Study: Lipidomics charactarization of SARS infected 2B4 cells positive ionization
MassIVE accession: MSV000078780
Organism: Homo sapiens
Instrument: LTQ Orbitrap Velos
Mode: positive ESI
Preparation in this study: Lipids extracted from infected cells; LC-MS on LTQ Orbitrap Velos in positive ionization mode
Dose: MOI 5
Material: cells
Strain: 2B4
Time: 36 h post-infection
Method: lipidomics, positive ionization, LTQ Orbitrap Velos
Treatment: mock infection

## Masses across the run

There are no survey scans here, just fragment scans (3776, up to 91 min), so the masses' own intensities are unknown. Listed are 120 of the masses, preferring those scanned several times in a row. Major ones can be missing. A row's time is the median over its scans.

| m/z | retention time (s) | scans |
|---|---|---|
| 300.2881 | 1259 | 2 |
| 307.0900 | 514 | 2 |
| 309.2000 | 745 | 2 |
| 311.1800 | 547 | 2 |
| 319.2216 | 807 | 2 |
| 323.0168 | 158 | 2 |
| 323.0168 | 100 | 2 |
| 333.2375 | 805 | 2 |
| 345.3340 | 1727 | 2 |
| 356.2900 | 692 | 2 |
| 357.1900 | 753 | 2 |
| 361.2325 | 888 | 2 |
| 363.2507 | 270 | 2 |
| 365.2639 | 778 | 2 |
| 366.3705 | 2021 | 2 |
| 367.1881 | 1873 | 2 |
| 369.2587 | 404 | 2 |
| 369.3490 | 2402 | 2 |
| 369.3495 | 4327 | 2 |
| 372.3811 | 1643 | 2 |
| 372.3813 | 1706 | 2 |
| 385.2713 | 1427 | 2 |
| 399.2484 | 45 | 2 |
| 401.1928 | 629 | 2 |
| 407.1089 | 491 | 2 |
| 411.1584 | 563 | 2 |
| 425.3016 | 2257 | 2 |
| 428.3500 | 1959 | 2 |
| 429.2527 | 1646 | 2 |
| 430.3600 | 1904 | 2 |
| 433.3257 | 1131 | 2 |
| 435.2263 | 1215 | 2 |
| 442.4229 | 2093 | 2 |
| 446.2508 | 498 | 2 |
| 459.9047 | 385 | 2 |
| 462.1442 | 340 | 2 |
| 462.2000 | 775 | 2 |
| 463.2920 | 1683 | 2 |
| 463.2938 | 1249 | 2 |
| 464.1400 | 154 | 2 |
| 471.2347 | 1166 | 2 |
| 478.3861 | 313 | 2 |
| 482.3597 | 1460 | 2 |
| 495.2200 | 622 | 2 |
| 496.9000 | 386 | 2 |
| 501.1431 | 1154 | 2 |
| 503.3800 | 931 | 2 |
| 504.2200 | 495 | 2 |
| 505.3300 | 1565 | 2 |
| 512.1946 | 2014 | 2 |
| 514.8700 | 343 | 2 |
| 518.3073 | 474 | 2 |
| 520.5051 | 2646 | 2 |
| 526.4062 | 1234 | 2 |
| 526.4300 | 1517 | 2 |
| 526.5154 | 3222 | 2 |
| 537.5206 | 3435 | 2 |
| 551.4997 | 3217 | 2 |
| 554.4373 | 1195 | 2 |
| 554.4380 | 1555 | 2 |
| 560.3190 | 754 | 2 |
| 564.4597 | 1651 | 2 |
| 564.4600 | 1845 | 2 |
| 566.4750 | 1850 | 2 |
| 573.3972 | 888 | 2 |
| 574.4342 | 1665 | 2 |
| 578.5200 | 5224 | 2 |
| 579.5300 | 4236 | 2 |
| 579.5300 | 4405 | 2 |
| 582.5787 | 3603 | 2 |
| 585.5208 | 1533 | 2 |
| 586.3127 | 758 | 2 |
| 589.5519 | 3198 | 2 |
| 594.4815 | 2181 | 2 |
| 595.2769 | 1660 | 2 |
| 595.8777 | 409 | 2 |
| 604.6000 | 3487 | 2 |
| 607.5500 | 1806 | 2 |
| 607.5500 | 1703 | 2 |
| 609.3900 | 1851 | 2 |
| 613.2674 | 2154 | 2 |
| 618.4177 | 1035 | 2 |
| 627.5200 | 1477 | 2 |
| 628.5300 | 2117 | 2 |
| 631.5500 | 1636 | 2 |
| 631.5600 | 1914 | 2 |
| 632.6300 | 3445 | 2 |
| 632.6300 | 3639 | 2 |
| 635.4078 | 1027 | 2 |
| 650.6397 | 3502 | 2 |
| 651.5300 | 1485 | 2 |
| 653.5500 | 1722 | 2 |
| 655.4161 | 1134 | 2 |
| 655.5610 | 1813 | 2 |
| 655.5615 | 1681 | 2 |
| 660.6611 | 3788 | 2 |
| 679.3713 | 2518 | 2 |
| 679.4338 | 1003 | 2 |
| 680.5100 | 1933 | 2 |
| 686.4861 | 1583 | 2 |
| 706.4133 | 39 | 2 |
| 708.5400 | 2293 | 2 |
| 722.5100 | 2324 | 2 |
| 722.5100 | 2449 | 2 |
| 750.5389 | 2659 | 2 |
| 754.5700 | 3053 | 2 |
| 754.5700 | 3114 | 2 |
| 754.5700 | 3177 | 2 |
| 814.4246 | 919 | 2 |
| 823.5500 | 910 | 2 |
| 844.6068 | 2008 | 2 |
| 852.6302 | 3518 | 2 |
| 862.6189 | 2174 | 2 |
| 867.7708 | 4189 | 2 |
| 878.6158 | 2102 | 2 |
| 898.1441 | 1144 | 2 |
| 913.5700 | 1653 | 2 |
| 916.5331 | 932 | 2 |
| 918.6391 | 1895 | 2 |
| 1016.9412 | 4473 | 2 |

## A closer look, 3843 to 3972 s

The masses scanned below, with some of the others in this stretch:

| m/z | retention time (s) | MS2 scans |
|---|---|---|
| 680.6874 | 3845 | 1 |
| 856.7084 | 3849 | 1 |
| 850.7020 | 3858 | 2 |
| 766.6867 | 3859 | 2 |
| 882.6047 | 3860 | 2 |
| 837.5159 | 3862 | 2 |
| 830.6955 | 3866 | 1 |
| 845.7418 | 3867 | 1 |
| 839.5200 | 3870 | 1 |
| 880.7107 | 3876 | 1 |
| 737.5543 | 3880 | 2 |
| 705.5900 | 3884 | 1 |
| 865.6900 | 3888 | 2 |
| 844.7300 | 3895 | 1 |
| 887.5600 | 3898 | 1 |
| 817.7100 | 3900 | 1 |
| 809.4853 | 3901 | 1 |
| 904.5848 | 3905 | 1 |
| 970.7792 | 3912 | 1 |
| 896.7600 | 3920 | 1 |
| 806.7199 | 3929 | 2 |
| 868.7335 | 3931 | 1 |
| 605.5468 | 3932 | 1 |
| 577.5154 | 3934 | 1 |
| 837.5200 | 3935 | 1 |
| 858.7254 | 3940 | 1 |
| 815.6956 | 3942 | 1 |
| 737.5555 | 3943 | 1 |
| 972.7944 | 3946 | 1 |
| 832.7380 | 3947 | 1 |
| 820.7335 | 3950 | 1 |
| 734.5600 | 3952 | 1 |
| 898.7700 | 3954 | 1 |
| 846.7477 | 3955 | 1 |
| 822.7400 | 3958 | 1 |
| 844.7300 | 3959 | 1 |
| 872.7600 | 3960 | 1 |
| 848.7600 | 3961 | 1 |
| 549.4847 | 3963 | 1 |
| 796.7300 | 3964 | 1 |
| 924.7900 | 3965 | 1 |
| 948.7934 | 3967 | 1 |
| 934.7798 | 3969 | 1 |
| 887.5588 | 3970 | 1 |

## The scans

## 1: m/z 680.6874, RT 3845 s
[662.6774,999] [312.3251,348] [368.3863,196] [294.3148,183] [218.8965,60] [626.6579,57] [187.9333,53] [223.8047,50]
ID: Probably Cer 44:0;O2, C44H89NO3, as [M+H]+. (p = 0.73).
Annotated peaks: 294.3148: C20H40N+; 312.3251: C20H42NO+; 368.3863: C24H50NO+; 626.6579: C44H84N+ (loss of 3 H2O); 662.6774: C44H88NO2+ (loss of H2O)

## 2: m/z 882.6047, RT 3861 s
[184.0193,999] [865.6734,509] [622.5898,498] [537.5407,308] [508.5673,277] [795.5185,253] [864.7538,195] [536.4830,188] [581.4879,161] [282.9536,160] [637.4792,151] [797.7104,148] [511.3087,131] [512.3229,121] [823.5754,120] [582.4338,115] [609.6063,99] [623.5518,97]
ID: Best ion formula, uncertain: C45H89NO13P+. Another ion of the same compound would help confirm this.

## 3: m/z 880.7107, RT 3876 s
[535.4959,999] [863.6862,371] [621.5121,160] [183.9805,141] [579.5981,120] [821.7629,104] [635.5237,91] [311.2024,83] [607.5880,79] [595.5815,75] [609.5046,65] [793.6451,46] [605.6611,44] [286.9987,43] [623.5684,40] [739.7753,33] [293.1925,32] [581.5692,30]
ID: Best ion formula, uncertain: C52H99NO7P+. This scan alone may not settle the call. (p = 0.81).
Annotated peaks: 863.6862: C52H96O7P+ (loss of NH3)

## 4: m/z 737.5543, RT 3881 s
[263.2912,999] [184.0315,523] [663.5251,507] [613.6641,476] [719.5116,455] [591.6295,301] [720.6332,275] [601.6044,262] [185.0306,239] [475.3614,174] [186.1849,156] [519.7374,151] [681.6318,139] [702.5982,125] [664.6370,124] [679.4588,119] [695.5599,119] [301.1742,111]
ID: Best ion formula, uncertain: C42H78N2O6P+. This scan alone may not settle the call.

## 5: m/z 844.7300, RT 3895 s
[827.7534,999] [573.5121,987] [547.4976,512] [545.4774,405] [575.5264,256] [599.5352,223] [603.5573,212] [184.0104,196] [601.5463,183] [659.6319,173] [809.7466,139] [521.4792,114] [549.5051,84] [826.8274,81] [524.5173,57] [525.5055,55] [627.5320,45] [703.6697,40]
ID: Best ion formula, uncertain: C53H98NO6+. This scan alone may not settle the call.

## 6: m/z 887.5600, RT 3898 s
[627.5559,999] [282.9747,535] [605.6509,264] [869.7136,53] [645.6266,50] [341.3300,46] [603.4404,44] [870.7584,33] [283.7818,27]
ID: Best ion formula, uncertain: C47H84O13P+. This scan alone may not settle the call.

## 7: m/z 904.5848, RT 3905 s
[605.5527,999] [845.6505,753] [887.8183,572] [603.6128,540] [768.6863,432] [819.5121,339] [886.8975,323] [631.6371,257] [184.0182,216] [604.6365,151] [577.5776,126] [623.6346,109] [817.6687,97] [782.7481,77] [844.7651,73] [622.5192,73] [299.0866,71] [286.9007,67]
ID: Best ion formula, uncertain: C47H87NO13P+.

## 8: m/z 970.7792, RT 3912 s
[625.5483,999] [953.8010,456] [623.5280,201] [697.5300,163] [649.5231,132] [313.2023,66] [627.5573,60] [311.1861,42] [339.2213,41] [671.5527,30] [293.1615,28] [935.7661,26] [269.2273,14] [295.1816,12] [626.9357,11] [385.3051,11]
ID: Best ion formula, uncertain: C63H104NO6+. This scan alone may not settle the call.

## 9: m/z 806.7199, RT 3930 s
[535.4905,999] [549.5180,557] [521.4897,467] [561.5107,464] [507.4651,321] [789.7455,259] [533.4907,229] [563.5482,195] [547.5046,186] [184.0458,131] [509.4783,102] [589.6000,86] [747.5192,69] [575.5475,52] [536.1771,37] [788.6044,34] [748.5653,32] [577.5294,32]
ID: Best ion formula, uncertain: C50H96NO6+. This scan alone may not settle the call.

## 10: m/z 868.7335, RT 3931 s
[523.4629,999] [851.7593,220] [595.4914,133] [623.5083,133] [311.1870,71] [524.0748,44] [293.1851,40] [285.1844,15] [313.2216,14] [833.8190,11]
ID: Composition C55H98NO6+; not identified further.

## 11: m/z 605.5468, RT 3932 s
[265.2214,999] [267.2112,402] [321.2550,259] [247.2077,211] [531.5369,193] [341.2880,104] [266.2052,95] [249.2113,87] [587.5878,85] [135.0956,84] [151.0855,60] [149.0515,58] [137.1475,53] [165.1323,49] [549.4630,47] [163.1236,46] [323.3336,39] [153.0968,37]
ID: Best ion formula, uncertain: C39H73O4+.

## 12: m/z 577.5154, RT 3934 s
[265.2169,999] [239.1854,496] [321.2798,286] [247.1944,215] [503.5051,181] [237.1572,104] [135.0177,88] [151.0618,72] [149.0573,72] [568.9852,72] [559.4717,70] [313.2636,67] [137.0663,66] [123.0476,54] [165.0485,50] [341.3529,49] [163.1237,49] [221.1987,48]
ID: Best ion formula, uncertain: C37H69O4+. This scan alone may not settle the call.

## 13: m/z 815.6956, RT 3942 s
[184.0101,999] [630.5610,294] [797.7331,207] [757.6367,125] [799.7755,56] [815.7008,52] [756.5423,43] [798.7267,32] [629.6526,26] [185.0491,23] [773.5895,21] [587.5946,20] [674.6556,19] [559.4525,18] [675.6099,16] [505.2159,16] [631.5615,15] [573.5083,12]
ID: Best ion formula, uncertain: C47H96N2O6P+. This scan alone may not settle the call.

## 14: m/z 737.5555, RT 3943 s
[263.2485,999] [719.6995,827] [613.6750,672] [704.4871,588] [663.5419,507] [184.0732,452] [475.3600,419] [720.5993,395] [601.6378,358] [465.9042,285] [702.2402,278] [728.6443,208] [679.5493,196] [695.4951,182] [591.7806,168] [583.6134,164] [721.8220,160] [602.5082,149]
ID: Best ion formula, uncertain: C42H78N2O6P+. This scan alone may not settle the call.

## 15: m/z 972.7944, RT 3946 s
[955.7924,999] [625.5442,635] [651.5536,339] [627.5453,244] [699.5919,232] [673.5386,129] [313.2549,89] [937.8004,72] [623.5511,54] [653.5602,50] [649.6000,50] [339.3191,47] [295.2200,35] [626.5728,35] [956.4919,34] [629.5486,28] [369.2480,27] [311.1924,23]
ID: Best ion formula, uncertain: C63H106NO6+. (p = 0.81).
Annotated peaks: 623.5511: C46H71+; 627.5453: C45H71O+; 651.5536: C40H75O6+; 673.5386: C42H73O6+; 699.5919: C48H77NO2+•; 955.7924: C63H105NO5+•

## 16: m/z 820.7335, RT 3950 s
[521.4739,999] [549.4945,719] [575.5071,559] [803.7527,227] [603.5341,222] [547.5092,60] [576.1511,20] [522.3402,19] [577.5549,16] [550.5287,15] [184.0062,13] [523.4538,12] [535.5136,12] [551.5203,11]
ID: Composition C51H98NO6+; not identified further. This scan alone may not settle the call.

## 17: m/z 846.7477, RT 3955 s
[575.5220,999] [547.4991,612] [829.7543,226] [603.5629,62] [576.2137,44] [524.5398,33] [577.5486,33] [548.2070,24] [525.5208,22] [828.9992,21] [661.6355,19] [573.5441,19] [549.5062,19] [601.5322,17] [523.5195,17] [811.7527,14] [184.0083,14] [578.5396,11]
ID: Best ion formula, uncertain: C53H100NO6+.
Annotated peaks: 575.5220: C34H71O6+

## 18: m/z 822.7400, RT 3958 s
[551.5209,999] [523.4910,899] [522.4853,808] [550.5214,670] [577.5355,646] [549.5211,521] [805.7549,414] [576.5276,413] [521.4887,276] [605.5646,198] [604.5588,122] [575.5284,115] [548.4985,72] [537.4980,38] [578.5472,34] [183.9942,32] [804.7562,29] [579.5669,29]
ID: Best ion formula, uncertain: C51H98NO6+. The selected precursor is its M+2 isotope peak.

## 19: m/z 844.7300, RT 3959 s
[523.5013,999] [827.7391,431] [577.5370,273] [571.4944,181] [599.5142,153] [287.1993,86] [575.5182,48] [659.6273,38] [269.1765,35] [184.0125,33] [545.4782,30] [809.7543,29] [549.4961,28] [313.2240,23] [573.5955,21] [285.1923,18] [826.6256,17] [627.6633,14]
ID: Best ion formula, uncertain: C53H98NO6+. This scan alone may not settle the call.

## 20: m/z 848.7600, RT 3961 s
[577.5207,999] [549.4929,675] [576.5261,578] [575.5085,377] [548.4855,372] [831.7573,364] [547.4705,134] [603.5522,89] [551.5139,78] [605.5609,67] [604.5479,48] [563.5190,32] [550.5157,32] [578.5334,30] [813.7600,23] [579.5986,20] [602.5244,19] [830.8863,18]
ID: Best ion formula, uncertain: C53H100NO6+. The selected precursor is its M+2 isotope peak.

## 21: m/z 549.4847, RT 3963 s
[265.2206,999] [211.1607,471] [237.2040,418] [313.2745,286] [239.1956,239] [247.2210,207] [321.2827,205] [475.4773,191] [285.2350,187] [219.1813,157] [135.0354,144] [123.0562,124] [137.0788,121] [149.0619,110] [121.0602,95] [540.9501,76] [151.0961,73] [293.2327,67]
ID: Composition C35H65O4+; not identified further. This scan alone may not settle the call.

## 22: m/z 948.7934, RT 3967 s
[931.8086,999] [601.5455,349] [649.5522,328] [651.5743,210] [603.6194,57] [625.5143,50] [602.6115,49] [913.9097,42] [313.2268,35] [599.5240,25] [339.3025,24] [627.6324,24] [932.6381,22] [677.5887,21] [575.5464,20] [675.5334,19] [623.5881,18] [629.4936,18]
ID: Best ion formula, uncertain: C61H106NO6+. This scan alone may not settle the call. Much of the strong signal is not assigned to this ion.

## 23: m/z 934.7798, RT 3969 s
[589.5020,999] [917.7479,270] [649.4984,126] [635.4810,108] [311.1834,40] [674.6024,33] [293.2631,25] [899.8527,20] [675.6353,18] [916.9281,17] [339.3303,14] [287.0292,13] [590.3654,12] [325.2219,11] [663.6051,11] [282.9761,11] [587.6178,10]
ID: Best ion formula, uncertain: C60H104NO6+. (p = 0.89).
Annotated peaks: 589.5020: C37H67NO4+•

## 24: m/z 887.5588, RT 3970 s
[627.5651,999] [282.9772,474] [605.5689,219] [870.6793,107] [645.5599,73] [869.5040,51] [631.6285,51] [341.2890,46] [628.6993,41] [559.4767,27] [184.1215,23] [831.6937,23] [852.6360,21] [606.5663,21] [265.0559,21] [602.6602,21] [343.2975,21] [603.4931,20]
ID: C45H85NaO13P+; most likely C45H85O13P as [M+Na]+. No structure assigned. (p = 0.90). Likely class: Glycerophospholipids. This scan alone may not settle the call.
Annotated peaks: 627.5651: C40H76NaO3+

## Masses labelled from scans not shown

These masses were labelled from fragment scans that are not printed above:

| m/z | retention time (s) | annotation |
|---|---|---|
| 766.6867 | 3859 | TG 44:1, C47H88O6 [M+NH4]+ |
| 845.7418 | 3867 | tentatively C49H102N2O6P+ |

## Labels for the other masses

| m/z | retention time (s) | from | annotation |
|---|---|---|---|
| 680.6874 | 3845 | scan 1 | likely Cer 44:0;O2, C44H89NO3 [M+H]+ |
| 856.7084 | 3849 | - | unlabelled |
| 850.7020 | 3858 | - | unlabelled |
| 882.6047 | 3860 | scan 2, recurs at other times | tentatively C45H89NO13P+ (perhaps background, or a peak's tail) |
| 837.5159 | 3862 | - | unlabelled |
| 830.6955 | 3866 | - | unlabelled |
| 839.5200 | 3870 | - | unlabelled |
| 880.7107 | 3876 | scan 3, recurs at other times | tentatively C52H99NO7P+ (perhaps background, or a peak's tail) |
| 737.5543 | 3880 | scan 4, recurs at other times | tentatively C42H78N2O6P+ (perhaps background, or a peak's tail) |
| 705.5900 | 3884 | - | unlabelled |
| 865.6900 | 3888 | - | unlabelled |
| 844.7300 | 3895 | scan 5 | tentatively C53H98NO6+ |
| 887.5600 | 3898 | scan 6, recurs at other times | tentatively C47H84O13P+ (perhaps background, or a peak's tail) |
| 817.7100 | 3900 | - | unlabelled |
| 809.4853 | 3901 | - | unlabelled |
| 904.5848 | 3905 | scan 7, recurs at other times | tentatively C47H87NO13P+ (perhaps background, or a peak's tail) |
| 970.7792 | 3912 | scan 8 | tentatively C63H104NO6+ |
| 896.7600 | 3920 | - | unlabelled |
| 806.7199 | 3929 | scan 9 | tentatively C50H96NO6+ |
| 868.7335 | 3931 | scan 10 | probably C55H98NO6+ |
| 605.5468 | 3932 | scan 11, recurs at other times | tentatively C39H73O4+ (perhaps background, or a peak's tail) |
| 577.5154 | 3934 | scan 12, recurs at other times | tentatively C37H69O4+ (perhaps background, or a peak's tail) |
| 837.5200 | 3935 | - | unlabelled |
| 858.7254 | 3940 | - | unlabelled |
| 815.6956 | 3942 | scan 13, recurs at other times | tentatively C47H96N2O6P+ (perhaps background, or a peak's tail) |
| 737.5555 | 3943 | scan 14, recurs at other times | tentatively C42H78N2O6P+ (perhaps background, or a peak's tail) |
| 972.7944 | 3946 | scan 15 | tentatively C63H106NO6+ |
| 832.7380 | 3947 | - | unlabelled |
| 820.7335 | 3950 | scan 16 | probably C51H98NO6+ |
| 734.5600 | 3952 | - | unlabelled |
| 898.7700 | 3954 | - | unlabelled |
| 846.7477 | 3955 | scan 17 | tentatively C53H100NO6+ |
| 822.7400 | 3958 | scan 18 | perhaps an isotope peak of C51H98NO6+ |
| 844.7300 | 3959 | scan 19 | tentatively C53H98NO6+ |
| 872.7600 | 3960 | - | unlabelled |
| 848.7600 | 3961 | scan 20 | perhaps an isotope peak of C53H100NO6+ |
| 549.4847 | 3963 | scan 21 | probably C35H65O4+ |
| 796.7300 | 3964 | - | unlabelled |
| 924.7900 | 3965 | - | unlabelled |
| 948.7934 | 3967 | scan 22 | tentatively C61H106NO6+ (the spectrum may be mixed) |
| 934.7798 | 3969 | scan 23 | tentatively C60H104NO6+ |
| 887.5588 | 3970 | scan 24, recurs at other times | probably C45H85O13P [M+Na]+ (perhaps background, or a peak's tail) |